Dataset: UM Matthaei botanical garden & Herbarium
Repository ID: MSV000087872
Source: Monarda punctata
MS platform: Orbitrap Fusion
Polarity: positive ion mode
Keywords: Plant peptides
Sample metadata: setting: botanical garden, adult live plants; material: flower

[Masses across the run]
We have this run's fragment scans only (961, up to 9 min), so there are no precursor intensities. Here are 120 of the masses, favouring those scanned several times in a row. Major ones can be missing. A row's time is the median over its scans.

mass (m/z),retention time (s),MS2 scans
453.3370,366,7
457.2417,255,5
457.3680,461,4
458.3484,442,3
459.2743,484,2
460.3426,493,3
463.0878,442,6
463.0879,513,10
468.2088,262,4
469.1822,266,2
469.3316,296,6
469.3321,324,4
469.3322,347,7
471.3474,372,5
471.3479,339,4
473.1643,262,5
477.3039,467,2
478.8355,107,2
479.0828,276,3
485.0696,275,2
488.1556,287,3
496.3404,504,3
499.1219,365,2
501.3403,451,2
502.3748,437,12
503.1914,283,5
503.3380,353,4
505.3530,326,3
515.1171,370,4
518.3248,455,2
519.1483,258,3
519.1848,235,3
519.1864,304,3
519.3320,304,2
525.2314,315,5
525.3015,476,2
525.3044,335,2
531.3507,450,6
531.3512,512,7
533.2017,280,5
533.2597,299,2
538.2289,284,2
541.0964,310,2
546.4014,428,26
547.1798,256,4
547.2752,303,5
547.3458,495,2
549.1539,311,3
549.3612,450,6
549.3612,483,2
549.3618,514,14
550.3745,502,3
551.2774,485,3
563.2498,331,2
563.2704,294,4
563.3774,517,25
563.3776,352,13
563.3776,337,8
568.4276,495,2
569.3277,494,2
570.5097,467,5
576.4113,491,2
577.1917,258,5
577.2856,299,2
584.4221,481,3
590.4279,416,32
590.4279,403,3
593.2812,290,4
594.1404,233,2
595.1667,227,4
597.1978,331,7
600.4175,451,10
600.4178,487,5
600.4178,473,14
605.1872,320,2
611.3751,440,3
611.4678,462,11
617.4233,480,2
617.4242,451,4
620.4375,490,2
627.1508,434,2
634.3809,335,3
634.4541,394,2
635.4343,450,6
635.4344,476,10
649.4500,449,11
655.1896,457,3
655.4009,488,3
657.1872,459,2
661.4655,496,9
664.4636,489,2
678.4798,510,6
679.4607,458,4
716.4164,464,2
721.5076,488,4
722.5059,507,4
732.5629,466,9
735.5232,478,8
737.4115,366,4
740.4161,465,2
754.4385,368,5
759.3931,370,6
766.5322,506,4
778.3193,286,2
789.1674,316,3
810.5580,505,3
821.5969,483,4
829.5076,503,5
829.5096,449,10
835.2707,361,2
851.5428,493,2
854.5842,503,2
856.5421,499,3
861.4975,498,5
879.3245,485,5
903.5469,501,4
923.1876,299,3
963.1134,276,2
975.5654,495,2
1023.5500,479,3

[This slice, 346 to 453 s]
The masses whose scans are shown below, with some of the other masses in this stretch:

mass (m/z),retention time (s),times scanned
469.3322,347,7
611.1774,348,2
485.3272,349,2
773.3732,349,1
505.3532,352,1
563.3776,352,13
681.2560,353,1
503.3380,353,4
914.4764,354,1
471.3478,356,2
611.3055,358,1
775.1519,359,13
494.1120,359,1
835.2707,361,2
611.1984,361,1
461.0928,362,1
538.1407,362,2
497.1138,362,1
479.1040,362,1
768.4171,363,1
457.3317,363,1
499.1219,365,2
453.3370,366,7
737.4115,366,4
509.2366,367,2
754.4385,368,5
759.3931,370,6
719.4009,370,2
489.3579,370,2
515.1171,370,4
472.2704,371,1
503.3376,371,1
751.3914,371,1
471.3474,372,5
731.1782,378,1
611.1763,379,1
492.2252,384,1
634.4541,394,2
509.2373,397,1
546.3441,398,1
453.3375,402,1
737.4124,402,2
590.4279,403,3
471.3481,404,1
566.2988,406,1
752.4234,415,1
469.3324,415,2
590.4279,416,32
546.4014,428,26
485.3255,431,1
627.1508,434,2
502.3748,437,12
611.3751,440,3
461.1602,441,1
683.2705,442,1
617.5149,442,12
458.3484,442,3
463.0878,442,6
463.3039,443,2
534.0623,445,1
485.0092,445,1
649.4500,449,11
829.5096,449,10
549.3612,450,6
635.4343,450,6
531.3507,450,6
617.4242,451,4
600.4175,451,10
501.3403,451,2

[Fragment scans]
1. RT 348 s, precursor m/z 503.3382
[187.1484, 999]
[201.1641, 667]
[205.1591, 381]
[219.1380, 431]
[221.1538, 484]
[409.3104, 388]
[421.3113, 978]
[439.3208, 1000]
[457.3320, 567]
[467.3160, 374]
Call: C30H47O6+; most likely C30H46O6 as [M+H]+. No structure assigned.
Peaks:
- 467.3160 C30H43O4+ loss of 2 H2O
- 457.3320 C29H45O4+ loss of CH2O2
- 439.3208 C29H43O3+ loss of CH2O2 + H2O
- 421.3113 C29H41O2+
- 409.3104 C28H41O2+ loss of C2H6O4
- 221.1538 C14H21O2+
- 219.1380 C14H19O2+
- 205.1591 C14H21O+
- 201.1641 C15H21+
- 187.1484 C14H19+

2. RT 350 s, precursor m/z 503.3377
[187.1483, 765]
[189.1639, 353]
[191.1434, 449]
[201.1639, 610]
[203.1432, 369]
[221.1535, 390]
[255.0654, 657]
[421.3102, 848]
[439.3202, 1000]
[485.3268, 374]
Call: C30H47O6+; most likely C30H46O6 as [M+H]+. No structure assigned. Likely class: Prenol lipids.
Peaks:
- 485.3268 C30H45O5+ loss of H2O
- 439.3202 C29H43O3+ loss of CH2O2 + H2O
- 421.3102 C29H41O2+
- 255.0654 C15H11O4+
- 221.1535 C14H21O2+
- 203.1432 C14H19O+
- 201.1639 C15H21+
- 191.1434 C13H19O+
- 189.1639 C14H21+
- 187.1483 C14H19+

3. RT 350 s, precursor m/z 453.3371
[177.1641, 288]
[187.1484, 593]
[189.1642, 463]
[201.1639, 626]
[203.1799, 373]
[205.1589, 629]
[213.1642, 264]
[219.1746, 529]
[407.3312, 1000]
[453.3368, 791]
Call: The ion is C30H45O3+.
Peaks:
- 453.3368 C30H45O3+ (precursor)
- 407.3312 C29H43O+ loss of CH2O2
- 219.1746 C15H23O+
- 213.1642 C16H21+
- 205.1589 C14H21O+
- 203.1799 C15H23+
- 201.1639 C15H21+
- 189.1642 C14H21+
- 187.1484 C14H19+
- 177.1641 C13H21+

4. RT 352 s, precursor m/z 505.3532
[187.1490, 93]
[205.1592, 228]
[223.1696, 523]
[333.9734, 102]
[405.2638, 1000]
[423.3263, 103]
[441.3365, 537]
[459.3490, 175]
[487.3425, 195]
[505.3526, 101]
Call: The ion is C30H49O6+.
Peaks:
- 505.3526 C30H49O6+ (precursor)
- 487.3425 C30H47O5+ loss of H2O
- 459.3490 C29H47O4+ loss of CH2O2
- 441.3365 C29H45O3+ loss of CH2O2 + H2O
- 423.3263 C29H43O2+
- 405.2638 C24H37O5+
- 223.1696 C14H23O2+
- 205.1592 C14H21O+
- 187.1490 C14H19+

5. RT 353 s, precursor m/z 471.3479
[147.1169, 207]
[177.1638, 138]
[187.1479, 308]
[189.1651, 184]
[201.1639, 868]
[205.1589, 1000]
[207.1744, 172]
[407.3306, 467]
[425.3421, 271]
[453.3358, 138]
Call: The ion is C30H47O4+.
Peaks:
- 453.3358 C30H45O3+ loss of H2O
- 425.3421 C29H45O2+ loss of CH2O2
- 407.3306 C29H43O+ loss of CH2O2 + H2O
- 207.1744 C14H23O+
- 205.1589 C14H21O+
- 201.1639 C15H21+
- 187.1479 C14H19+
- 177.1638 C13H21+
- 147.1169 C11H15+

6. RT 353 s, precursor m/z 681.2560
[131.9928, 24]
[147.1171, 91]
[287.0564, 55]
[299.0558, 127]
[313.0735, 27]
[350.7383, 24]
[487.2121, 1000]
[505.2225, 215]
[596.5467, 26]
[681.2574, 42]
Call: Ion formula probably C35H38N4NaO9+. This ion alone may not settle the call.
Peaks:
- 681.2574 C35H38N4NaO9+ (precursor)
- 147.1171 C11H15+

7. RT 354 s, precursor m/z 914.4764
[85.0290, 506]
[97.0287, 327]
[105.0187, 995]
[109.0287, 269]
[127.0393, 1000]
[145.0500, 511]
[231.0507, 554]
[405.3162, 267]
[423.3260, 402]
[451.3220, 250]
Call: C45H72NO18+; most likely C45H68O18 as [M+NH4]+. No structure assigned.
Peaks:
- 451.3220 C30H43O3+
- 423.3260 C29H43O2+
- 405.3162 C29H41O+
- 231.0507 C9H11O7+
- 145.0500 C6H9O4+
- 127.0393 C6H7O3+
- 109.0287 C6H5O2+
- 105.0187 C3H5O4+
- 97.0287 C5H5O2+
- 85.0290 C4H5O2+

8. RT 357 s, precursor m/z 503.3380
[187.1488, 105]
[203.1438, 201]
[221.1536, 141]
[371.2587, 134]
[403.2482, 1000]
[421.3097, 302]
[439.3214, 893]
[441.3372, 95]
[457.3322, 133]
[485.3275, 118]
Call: The ion is C30H47O6+.
Peaks:
- 485.3275 C30H45O5+ loss of H2O
- 457.3322 C29H45O4+ loss of CH2O2
- 441.3372 C29H45O3+ loss of CH2O3
- 439.3214 C29H43O3+ loss of CH2O2 + H2O
- 421.3097 C29H41O2+
- 403.2482 C24H35O5+
- 371.2587 C24H35O3+
- 221.1536 C14H21O2+
- 203.1438 C14H19O+
- 187.1488 C14H19+

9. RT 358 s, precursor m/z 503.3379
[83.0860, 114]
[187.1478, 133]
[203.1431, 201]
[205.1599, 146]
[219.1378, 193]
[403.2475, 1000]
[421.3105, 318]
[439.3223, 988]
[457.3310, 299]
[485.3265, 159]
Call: The ion is C30H47O6+.
Peaks:
- 485.3265 C30H45O5+ loss of H2O
- 457.3310 C29H45O4+ loss of CH2O2
- 439.3223 C29H43O3+ loss of CH2O2 + H2O
- 421.3105 C29H41O2+
- 403.2475 C24H35O5+
- 219.1378 C14H19O2+
- 205.1599 C14H21O+
- 203.1431 C14H19O+
- 187.1478 C14H19+
- 83.0860 C6H11+

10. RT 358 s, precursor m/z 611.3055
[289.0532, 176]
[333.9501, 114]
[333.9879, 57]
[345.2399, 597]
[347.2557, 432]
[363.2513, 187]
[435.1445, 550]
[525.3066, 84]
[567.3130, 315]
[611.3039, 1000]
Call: C29H48NaO12+; most likely C29H48O12 as [M+Na]+. No structure assigned.
Peaks:
- 611.3039 C29H48NaO12+ (precursor)
- 567.3130 C28H48NaO10+ loss of CO2
- 363.2513 C20H36NaO4+
- 347.2557 C20H36NaO3+
- 345.2399 C20H34NaO3+
- 289.0532 C9H14NaO9+

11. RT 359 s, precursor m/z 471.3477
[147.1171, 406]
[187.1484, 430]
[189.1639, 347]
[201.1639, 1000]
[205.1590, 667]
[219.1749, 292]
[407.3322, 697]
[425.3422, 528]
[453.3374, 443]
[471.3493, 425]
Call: The ion is C30H47O4+. Likely class: Prenol lipids.
Peaks:
- 471.3493 C30H47O4+ (precursor)
- 453.3374 C30H45O3+ loss of H2O
- 425.3422 C29H45O2+ loss of CH2O2
- 407.3322 C29H43O+ loss of CH2O2 + H2O
- 219.1749 C15H23O+
- 205.1590 C14H21O+
- 201.1639 C15H21+
- 189.1639 C14H21+
- 187.1484 C14H19+
- 147.1171 C11H15+

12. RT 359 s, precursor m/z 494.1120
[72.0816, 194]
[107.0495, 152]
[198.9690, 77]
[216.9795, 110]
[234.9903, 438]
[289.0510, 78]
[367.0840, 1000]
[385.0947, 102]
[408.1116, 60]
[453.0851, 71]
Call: By mass alone: 107.0495 C7H7O+, 72.0816 C4H10N+. Candidate ion formulas, none certain: C22H24NO10S+, score 0.41. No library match.

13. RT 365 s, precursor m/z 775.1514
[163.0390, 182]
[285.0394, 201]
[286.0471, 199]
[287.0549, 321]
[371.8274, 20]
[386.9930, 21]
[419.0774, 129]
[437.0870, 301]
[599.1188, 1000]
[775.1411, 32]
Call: Ion formula probably C38H31O18+. A better scan would help confirm this.
Peaks:
- 599.1188 C32H23O12+
- 437.0870 C23H17O9+
- 419.0774 C23H15O8+
- 287.0549 C15H11O6+
- 286.0471 C15H10O6+•
- 285.0394 C15H9O6+
- 163.0390 C9H7O3+

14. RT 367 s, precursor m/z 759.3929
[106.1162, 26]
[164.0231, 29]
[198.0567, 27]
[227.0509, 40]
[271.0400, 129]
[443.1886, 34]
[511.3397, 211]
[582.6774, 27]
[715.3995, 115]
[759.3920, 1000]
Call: Ion formula probably C39H60NaO13+. A better scan would help confirm this.
Peaks:
- 759.3920 C39H60NaO13+ (precursor)
- 443.1886 C19H32NaO10+

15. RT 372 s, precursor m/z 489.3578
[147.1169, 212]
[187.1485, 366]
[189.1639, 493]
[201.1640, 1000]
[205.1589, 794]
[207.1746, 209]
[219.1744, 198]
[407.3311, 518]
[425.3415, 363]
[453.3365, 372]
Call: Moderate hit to euscaphic acid, CC1CCC2(C(=O)O)CCC3(C)C(=CCC4C5(C)CC(O)C(O)C(C)(C)C5CCC43C)C2C1(C)O; C30H48O5 as [M+H]+. The formula is firmer than the structure. Ambiguous: uncaric acid (CC1CCC2(C(=O)O)CCC3(C)C(=CCC4C5(C)CCC(O)C(C)(C)C5C(O)CC43C)C2C1(C)O) fits too.
Peaks:
- 453.3365 C30H45O3+ loss of 2 H2O
- 425.3415 C29H45O2+ loss of CH2O2 + H2O
- 407.3311 C29H43O+
- 219.1744 C15H23O+
- 207.1746 C14H23O+
- 205.1589 C14H21O+
- 201.1640 C15H21+
- 189.1639 C14H21+
- 187.1485 C14H19+
- 147.1169 C11H15+

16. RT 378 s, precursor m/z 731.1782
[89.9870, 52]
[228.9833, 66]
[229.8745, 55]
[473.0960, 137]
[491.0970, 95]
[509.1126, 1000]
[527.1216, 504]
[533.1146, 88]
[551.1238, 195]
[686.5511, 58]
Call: Candidate ion formulas, none certain: C29H35N2O20+, score 0.17. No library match.

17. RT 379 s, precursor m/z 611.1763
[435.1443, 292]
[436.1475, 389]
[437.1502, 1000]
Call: Ion formula probably C31H31O13+. A better scan would help confirm this. Some main peaks are unassigned, so the spectrum may be mixed.

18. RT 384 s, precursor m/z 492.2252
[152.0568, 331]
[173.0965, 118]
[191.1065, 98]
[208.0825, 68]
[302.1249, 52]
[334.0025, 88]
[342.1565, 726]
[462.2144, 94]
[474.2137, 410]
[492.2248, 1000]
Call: Ion formula probably C26H30N5O5+. A better scan would help confirm this.
Peaks:
- 492.2248 C26H30N5O5+ (precursor)
- 474.2137 C26H28N5O4+ loss of H2O
- 462.2144 C25H28N5O4+ loss of CH2O
- 342.1565 C17H20N5O3+
- 302.1249 C14H16N5O3+
- 208.0825 C8H10N5O2+
- 191.1065 C12H15O2+
- 173.0965 C12H13O+
- 152.0568 C5H6N5O+

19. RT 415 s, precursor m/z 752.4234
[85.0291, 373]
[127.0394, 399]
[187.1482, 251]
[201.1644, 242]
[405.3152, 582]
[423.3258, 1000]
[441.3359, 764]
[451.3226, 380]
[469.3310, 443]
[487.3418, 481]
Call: Ion formula probably C39H62NO13+.
Peaks:
- 487.3418 C30H47O5+
- 469.3310 C30H45O4+
- 451.3226 C30H43O3+
- 441.3359 C29H45O3+
- 423.3258 C29H43O2+
- 405.3152 C29H41O+
- 201.1644 C15H21+
- 187.1482 C14H19+
- 127.0394 C6H7O3+
- 85.0291 C4H5O2+

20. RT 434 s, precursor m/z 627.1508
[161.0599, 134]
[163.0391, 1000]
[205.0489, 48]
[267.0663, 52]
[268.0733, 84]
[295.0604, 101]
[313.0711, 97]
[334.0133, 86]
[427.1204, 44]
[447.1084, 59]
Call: Ion formula probably C34H27O12+.
Peaks:
- 447.1084 C25H19O8+
- 427.1204 C26H19O6+
- 313.0711 C17H13O6+
- 295.0604 C17H11O5+
- 267.0663 C16H11O4+
- 205.0489 C11H9O4+
- 163.0391 C9H7O3+
- 161.0599 C10H9O2+

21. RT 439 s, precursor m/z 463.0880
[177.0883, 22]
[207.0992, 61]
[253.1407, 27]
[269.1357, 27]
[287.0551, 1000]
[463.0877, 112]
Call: Tentatively Luteolin 7-glucuronide, O=C(O)C1OC(Oc2cc(O)c3c(=O)cc(-c4ccc(O)c(O)c4)oc3c2)C(O)C(O)C1O or a related isomer (C21H18O12, [M+H]+). Likely class: Flavonoids.
Chance of each structure:
- Luteolin 7-glucuronide, O=C(O)C1OC(Oc2cc(O)c3c(=O)cc(-c4ccc(O)c(O)c4)oc3c2)C(O)C(O)C1O as [M+H]+ 0.13
- Scutellarein-7-glucuronide, O=C(O)C1OC(Oc2cc3oc(-c4ccc(O)cc4)cc(=O)c3c(O)c2O)C(O)C(O)C1O as [M+H]+ 0.13
- O=C(O)C1OC(Oc2cc(O)c3cc(O)c(-c4ccc(O)c(O)c4)[o+]c3c2)C(O)C(O)C1O as [M]+ 0.08
- O=C(O)C1OC(Oc2cc3c(O)cc(O)cc3[o+]c2-c2ccc(O)c(O)c2)C(O)C(O)C1O as [M]+ 0.05
- something else 0.61
Peaks:
- 463.0877 C21H19O12+ (precursor)
- 287.0551 C15H11O6+

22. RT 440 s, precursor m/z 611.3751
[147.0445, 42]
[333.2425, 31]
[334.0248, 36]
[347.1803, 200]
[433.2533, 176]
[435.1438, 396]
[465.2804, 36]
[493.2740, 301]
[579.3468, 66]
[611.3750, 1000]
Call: Formula: undetermined. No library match.

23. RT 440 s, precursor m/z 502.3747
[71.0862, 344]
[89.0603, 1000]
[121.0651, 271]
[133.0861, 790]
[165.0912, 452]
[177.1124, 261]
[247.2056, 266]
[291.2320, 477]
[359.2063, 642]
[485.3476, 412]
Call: C27H52NO7+; most likely C27H48O7 as [M+NH4]+. No structure assigned.
Chance of each structure for C27H48O7 [M+NH4]+:
- CCCCCCC(C)(C)c1ccc(OCCOCCOCCOCCOCCOCCO)cc1 0.21
- CCCCCCCCCc1ccc(OCCOCCOCCOCCOCCOCCO)cc1 0.14
- something else 0.65
Peaks:
- 485.3476 C27H49O7+ loss of NH3
- 359.2063 C18H31O7+
- 247.2056 C17H27O+
- 165.0912 C10H13O2+
- 121.0651 C8H9O+
- 71.0862 C5H11+

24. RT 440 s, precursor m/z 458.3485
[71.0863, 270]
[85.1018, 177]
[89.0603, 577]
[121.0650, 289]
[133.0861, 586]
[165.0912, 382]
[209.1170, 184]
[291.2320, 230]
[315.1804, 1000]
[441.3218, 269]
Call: C25H48NO6+; most likely C25H44O6 as [M+NH4]+. No structure assigned.
Chance of each structure for C25H44O6 [M+NH4]+:
- CCCCCCC(C)(C)c1ccc(OCCOCCOCCOCCOCCO)cc1 0.28
- CCCCCCCCCc1ccc(OCCOCCOCCOCCOCCO)cc1 0.14
- something else 0.58
Peaks:
- 441.3218 C25H45O6+ loss of NH3
- 315.1804 C16H27O6+
- 209.1170 C12H17O3+
- 165.0912 C10H13O2+
- 121.0650 C8H9O+
- 85.1018 C6H13+
- 71.0863 C5H11+

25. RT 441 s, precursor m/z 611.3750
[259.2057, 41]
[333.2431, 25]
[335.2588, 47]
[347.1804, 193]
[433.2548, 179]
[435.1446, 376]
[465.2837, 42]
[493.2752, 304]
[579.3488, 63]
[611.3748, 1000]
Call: Losses from the precursor: CH4O to 579.3488. Formula: undetermined. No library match.

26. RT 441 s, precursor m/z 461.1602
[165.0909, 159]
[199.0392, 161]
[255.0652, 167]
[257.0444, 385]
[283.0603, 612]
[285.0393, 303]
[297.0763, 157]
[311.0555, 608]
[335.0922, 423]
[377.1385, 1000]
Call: Candidate ion formulas, none certain: C27H25O7+, score 0.77. Under C27H25O7+: assigned product ions: 377.1385 C23H21O5+, 335.0922 C20H15O5+, 311.0555 C17H11O6+, 297.0763 C17H13O5+, 285.0393 C15H9O6+, 283.0603 C16H11O5+, 257.0444 C14H9O5+, 255.0652 C15H11O4+, 199.0392 C12H7O3+, 165.0909 C10H13O2+. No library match.

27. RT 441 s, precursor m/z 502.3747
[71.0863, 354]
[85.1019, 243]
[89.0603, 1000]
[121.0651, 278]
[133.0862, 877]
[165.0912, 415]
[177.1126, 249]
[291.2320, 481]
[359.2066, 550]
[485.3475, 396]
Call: C27H52NO7+; most likely C27H48O7 as [M+NH4]+. No structure assigned.
Chance of each structure for C27H48O7 [M+NH4]+:
- CCCCCCC(C)(C)c1ccc(OCCOCCOCCOCCOCCOCCO)cc1 0.21
- CCCCCCCCCc1ccc(OCCOCCOCCOCCOCCOCCO)cc1 0.14
- something else 0.65
Peaks:
- 485.3475 C27H49O7+ loss of NH3
- 359.2066 C18H31O7+
- 165.0912 C10H13O2+
- 121.0651 C8H9O+
- 85.1019 C6H13+
- 71.0863 C5H11+

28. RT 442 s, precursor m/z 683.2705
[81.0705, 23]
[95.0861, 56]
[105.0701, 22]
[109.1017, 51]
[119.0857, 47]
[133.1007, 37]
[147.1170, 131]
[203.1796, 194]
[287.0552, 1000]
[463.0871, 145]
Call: Ion formula probably C36H43O13+.
Peaks:
- 463.0871 C21H19O12+
- 287.0552 C15H11O6+
- 203.1796 C15H23+
- 147.1170 C11H15+
- 119.0857 C9H11+
- 109.1017 C8H13+
- 95.0861 C7H11+

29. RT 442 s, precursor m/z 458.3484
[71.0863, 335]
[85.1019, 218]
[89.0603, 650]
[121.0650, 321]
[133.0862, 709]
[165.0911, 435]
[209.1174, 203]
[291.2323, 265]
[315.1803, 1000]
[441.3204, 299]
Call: C25H48NO6+; most likely C25H44O6 as [M+NH4]+. No structure assigned.
Chance of each structure for C25H44O6 [M+NH4]+:
- CCCCCCC(C)(C)c1ccc(OCCOCCOCCOCCOCCO)cc1 0.28
- CCCCCCCCCc1ccc(OCCOCCOCCOCCOCCO)cc1 0.14
- something else 0.58
Peaks:
- 441.3204 C25H45O6+ loss of NH3
- 315.1803 C16H27O6+
- 209.1174 C12H17O3+
- 165.0911 C10H13O2+
- 121.0650 C8H9O+
- 85.1019 C6H13+
- 71.0863 C5H11+

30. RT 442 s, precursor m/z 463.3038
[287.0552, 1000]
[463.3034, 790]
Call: Appears at about the same time as scan 24, and together they fit one molecule, C25H44O6, as [M+NH4]+ there and [M+Na]+ here. That would make the ion C25H44NaO6+.

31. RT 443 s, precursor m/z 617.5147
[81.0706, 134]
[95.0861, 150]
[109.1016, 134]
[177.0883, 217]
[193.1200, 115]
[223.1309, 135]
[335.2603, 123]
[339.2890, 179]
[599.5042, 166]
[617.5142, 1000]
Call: Ion formula probably C39H69O5+.
Peaks:
- 617.5142 C39H69O5+ (precursor)
- 599.5042 C39H67O4+ loss of H2O
- 339.2890 C21H39O3+
- 109.1016 C8H13+
- 95.0861 C7H11+
- 81.0706 C6H9+

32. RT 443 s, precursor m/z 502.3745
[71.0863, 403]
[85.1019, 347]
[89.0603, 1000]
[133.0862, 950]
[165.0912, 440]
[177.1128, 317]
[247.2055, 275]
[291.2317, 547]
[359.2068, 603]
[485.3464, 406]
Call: C27H52NO7+; most likely C27H48O7 as [M+NH4]+. No structure assigned. Likely class: Benzene and substituted derivatives.
Chance of each structure for C27H48O7 [M+NH4]+:
- CCCCCCC(C)(C)c1ccc(OCCOCCOCCOCCOCCOCCO)cc1 0.21
- CCCCCCCCCc1ccc(OCCOCCOCCOCCOCCOCCO)cc1 0.14
- something else 0.65
Peaks:
- 485.3464 C27H49O7+ loss of NH3
- 359.2068 C18H31O7+
- 247.2055 C17H27O+
- 165.0912 C10H13O2+
- 85.1019 C6H13+
- 71.0863 C5H11+

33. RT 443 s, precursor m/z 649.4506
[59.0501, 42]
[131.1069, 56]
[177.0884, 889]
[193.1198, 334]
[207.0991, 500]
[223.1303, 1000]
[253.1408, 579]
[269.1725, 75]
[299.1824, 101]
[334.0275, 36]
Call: By mass alone: 131.1069 C7H15O2+. Candidate ion formulas, none certain: C32H66NaO11+, score 0.13. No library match.

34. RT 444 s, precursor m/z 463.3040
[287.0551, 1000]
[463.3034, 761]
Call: Comes out with scan 24, and the two masses fit one molecule, C25H44O6, as [M+NH4]+ there and [M+Na]+ here. The ion is then C25H44NaO6+.

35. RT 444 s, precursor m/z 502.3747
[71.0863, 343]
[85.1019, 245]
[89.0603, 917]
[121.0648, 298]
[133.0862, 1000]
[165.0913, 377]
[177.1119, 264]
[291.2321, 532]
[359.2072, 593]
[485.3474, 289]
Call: C27H52NO7+; most likely C27H48O7 as [M+NH4]+. No structure assigned.
Chance of each structure for C27H48O7 [M+NH4]+:
- CCCCCCC(C)(C)c1ccc(OCCOCCOCCOCCOCCOCCO)cc1 0.21
- CCCCCCCCCc1ccc(OCCOCCOCCOCCOCCOCCO)cc1 0.14
- something else 0.65
Peaks:
- 485.3474 C27H49O7+ loss of NH3
- 359.2072 C18H31O7+
- 165.0913 C10H13O2+
- 121.0648 C8H9O+
- 85.1019 C6H13+
- 71.0863 C5H11+

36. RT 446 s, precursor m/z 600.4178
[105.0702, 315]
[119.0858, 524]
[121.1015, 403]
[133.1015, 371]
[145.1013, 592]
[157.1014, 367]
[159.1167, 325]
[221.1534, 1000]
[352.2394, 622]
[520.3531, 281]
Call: By mass alone: 159.1167 C12H15+, 157.1014 C12H13+, 145.1013 C11H13+, 133.1015 C10H13+, 121.1015 C9H13+, 119.0858 C9H11+, 105.0702 C8H9+. Candidate ion formulas, none certain: C36H59NO4P+, score 0.22. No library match.

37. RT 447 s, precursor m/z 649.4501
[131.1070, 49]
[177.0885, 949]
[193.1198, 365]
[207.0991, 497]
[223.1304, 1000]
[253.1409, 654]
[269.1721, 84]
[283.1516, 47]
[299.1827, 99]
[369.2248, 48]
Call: Candidate ion formulas, none certain: C32H66NaO11+, score 0.20. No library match.

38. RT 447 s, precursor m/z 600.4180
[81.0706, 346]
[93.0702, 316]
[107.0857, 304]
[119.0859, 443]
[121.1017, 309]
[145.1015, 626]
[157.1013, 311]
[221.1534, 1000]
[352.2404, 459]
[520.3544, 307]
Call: By mass alone: 157.1013 C12H13+, 145.1015 C11H13+, 121.1017 C9H13+, 119.0859 C9H11+, 107.0857 C8H11+, 93.0702 C7H9+, 81.0706 C6H9+. Candidate ion formulas, none certain: C36H59NO4P+, score 0.21. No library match.

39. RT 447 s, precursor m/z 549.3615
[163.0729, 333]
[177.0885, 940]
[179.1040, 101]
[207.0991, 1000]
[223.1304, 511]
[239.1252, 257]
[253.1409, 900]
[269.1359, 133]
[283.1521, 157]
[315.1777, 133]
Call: Candidate ion formulas, none certain: C26H54NaO10+, score 0.12. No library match.

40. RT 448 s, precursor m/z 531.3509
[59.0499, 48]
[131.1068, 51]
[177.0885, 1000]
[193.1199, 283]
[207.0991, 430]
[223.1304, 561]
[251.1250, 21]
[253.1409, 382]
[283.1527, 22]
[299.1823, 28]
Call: By mass alone: 131.1068 C7H15O2+. Candidate ion formulas, none certain: C26H52NaO9+, score 0.24. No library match.

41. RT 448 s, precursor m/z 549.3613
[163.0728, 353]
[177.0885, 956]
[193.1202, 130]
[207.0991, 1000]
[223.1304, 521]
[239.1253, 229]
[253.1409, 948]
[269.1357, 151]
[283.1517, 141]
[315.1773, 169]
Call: Candidate ion formulas, none certain: C26H54NaO10+, score 0.14. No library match.

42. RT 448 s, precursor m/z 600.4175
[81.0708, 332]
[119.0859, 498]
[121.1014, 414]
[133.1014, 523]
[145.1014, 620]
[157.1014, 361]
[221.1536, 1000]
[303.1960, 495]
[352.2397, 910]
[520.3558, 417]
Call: By mass alone: 157.1014 C12H13+, 145.1014 C11H13+, 133.1014 C10H13+, 121.1014 C9H13+, 119.0859 C9H11+, 81.0708 C6H9+. Candidate ion formulas, none certain: C36H59NO4P+, score 0.20. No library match.

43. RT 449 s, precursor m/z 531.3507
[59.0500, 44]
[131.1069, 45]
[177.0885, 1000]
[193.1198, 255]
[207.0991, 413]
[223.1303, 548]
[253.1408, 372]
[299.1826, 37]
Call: Candidate ion formulas, none certain: C26H52NaO9+, score 0.29. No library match.

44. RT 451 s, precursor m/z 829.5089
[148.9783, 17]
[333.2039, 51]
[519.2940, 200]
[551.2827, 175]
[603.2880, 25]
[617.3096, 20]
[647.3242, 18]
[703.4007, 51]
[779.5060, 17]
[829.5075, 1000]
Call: Formula: undetermined. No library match.

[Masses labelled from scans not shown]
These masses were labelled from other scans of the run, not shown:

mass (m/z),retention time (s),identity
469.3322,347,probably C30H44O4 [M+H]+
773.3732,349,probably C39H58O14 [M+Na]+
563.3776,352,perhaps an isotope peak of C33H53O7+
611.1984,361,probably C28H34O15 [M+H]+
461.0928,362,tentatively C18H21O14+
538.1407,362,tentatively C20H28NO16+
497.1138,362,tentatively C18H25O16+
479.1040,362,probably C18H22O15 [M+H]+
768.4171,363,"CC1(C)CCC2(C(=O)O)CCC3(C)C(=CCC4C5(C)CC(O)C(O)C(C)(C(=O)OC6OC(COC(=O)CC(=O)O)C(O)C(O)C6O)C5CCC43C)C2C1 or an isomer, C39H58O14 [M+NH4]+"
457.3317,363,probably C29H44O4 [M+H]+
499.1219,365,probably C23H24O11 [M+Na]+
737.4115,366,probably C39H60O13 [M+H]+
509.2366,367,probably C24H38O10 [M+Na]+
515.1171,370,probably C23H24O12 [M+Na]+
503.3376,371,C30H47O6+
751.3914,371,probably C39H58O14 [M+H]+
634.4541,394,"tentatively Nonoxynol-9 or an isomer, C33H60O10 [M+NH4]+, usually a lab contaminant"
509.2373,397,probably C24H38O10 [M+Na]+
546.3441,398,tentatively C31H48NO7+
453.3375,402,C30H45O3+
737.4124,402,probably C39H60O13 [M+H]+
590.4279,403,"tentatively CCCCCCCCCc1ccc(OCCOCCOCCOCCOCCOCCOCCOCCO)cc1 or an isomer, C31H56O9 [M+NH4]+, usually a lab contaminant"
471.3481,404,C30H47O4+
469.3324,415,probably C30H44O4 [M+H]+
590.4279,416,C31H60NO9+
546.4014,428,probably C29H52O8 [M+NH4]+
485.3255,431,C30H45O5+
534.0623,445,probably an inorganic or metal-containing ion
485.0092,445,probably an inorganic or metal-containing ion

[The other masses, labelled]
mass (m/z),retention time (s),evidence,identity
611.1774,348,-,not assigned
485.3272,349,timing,probably [M+H-H2O]+ of the molecule that gives 503.3380 (C30H46O6)
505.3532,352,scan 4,C30H49O6+
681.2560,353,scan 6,tentatively C35H38N4NaO9+
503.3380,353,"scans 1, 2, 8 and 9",probably C30H46O6 [M+H]+
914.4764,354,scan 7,probably C45H68O18 [M+NH4]+
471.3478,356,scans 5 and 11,C30H47O4+
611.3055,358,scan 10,probably C29H48O12 [M+Na]+
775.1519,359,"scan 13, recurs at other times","tentatively C38H31O18+ (perhaps background, or a peak's tail)"
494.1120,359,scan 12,not assigned
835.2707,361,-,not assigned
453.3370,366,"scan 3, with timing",probably [M+H-2H2O]+ of the molecule that gives 489.3579 (tentatively euscaphic acid or an isomer)
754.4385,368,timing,probably [M+NH4]+ of the molecule that gives 737.4115 (C39H60O13)
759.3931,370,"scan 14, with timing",probably [M+Na]+ of the molecule that gives 737.4115 (C39H60O13)
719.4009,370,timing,probably [M+H-H2O]+ of the molecule that gives 737.4115 (C39H60O13)
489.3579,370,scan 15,"tentatively euscaphic acid or an isomer, C30H48O5 [M+H]+"
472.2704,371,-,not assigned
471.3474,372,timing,probably [M+H-H2O]+ of the molecule that gives 489.3579 (tentatively euscaphic acid or an isomer)
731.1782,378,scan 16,not assigned
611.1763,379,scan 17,tentatively C31H31O13+ (the spectrum may be mixed)
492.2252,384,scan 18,tentatively C26H30N5O5+
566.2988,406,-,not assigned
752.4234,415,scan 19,tentatively C39H62NO13+
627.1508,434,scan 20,tentatively C34H27O12+
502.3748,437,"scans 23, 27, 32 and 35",probably C27H48O7 [M+NH4]+
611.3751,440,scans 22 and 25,not assigned
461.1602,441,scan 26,not assigned
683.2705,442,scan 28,tentatively C36H43O13+
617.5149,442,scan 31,tentatively C39H69O5+
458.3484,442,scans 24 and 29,probably C25H44O6 [M+NH4]+
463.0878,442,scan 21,"tentatively Luteolin 7-glucuronide or an isomer, C21H18O12 [M+H]+"
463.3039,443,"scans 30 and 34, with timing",probably [M+Na]+ of the molecule that gives 458.3484 (C25H44O6)
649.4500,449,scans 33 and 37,not assigned
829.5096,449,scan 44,not assigned
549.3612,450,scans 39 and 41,not assigned
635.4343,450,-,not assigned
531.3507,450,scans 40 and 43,not assigned
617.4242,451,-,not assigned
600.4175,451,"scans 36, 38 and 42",not assigned
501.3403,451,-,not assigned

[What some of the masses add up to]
- At 353 s, 2 masses probably come from one molecule, C30H46O6: 503.3380 [M+H]+ and 485.3272 [M+H-H2O]+.
- At 366 s, 4 masses probably come from one molecule, C39H60O13: 737.4115 [M+H]+, 759.3931 [M+Na]+, 754.4385 [M+NH4]+ and 719.4009 [M+H-H2O]+.
- At 370 s, 3 masses probably come from one molecule, tentatively euscaphic acid or an isomer (C30H48O5): 489.3579 [M+H]+, 471.3474 [M+H-H2O]+ and 453.3370 [M+H-2H2O]+.
- At 442 s, 2 masses probably come from one molecule, C25H44O6: 458.3484 [M+NH4]+ and 463.3039 [M+Na]+.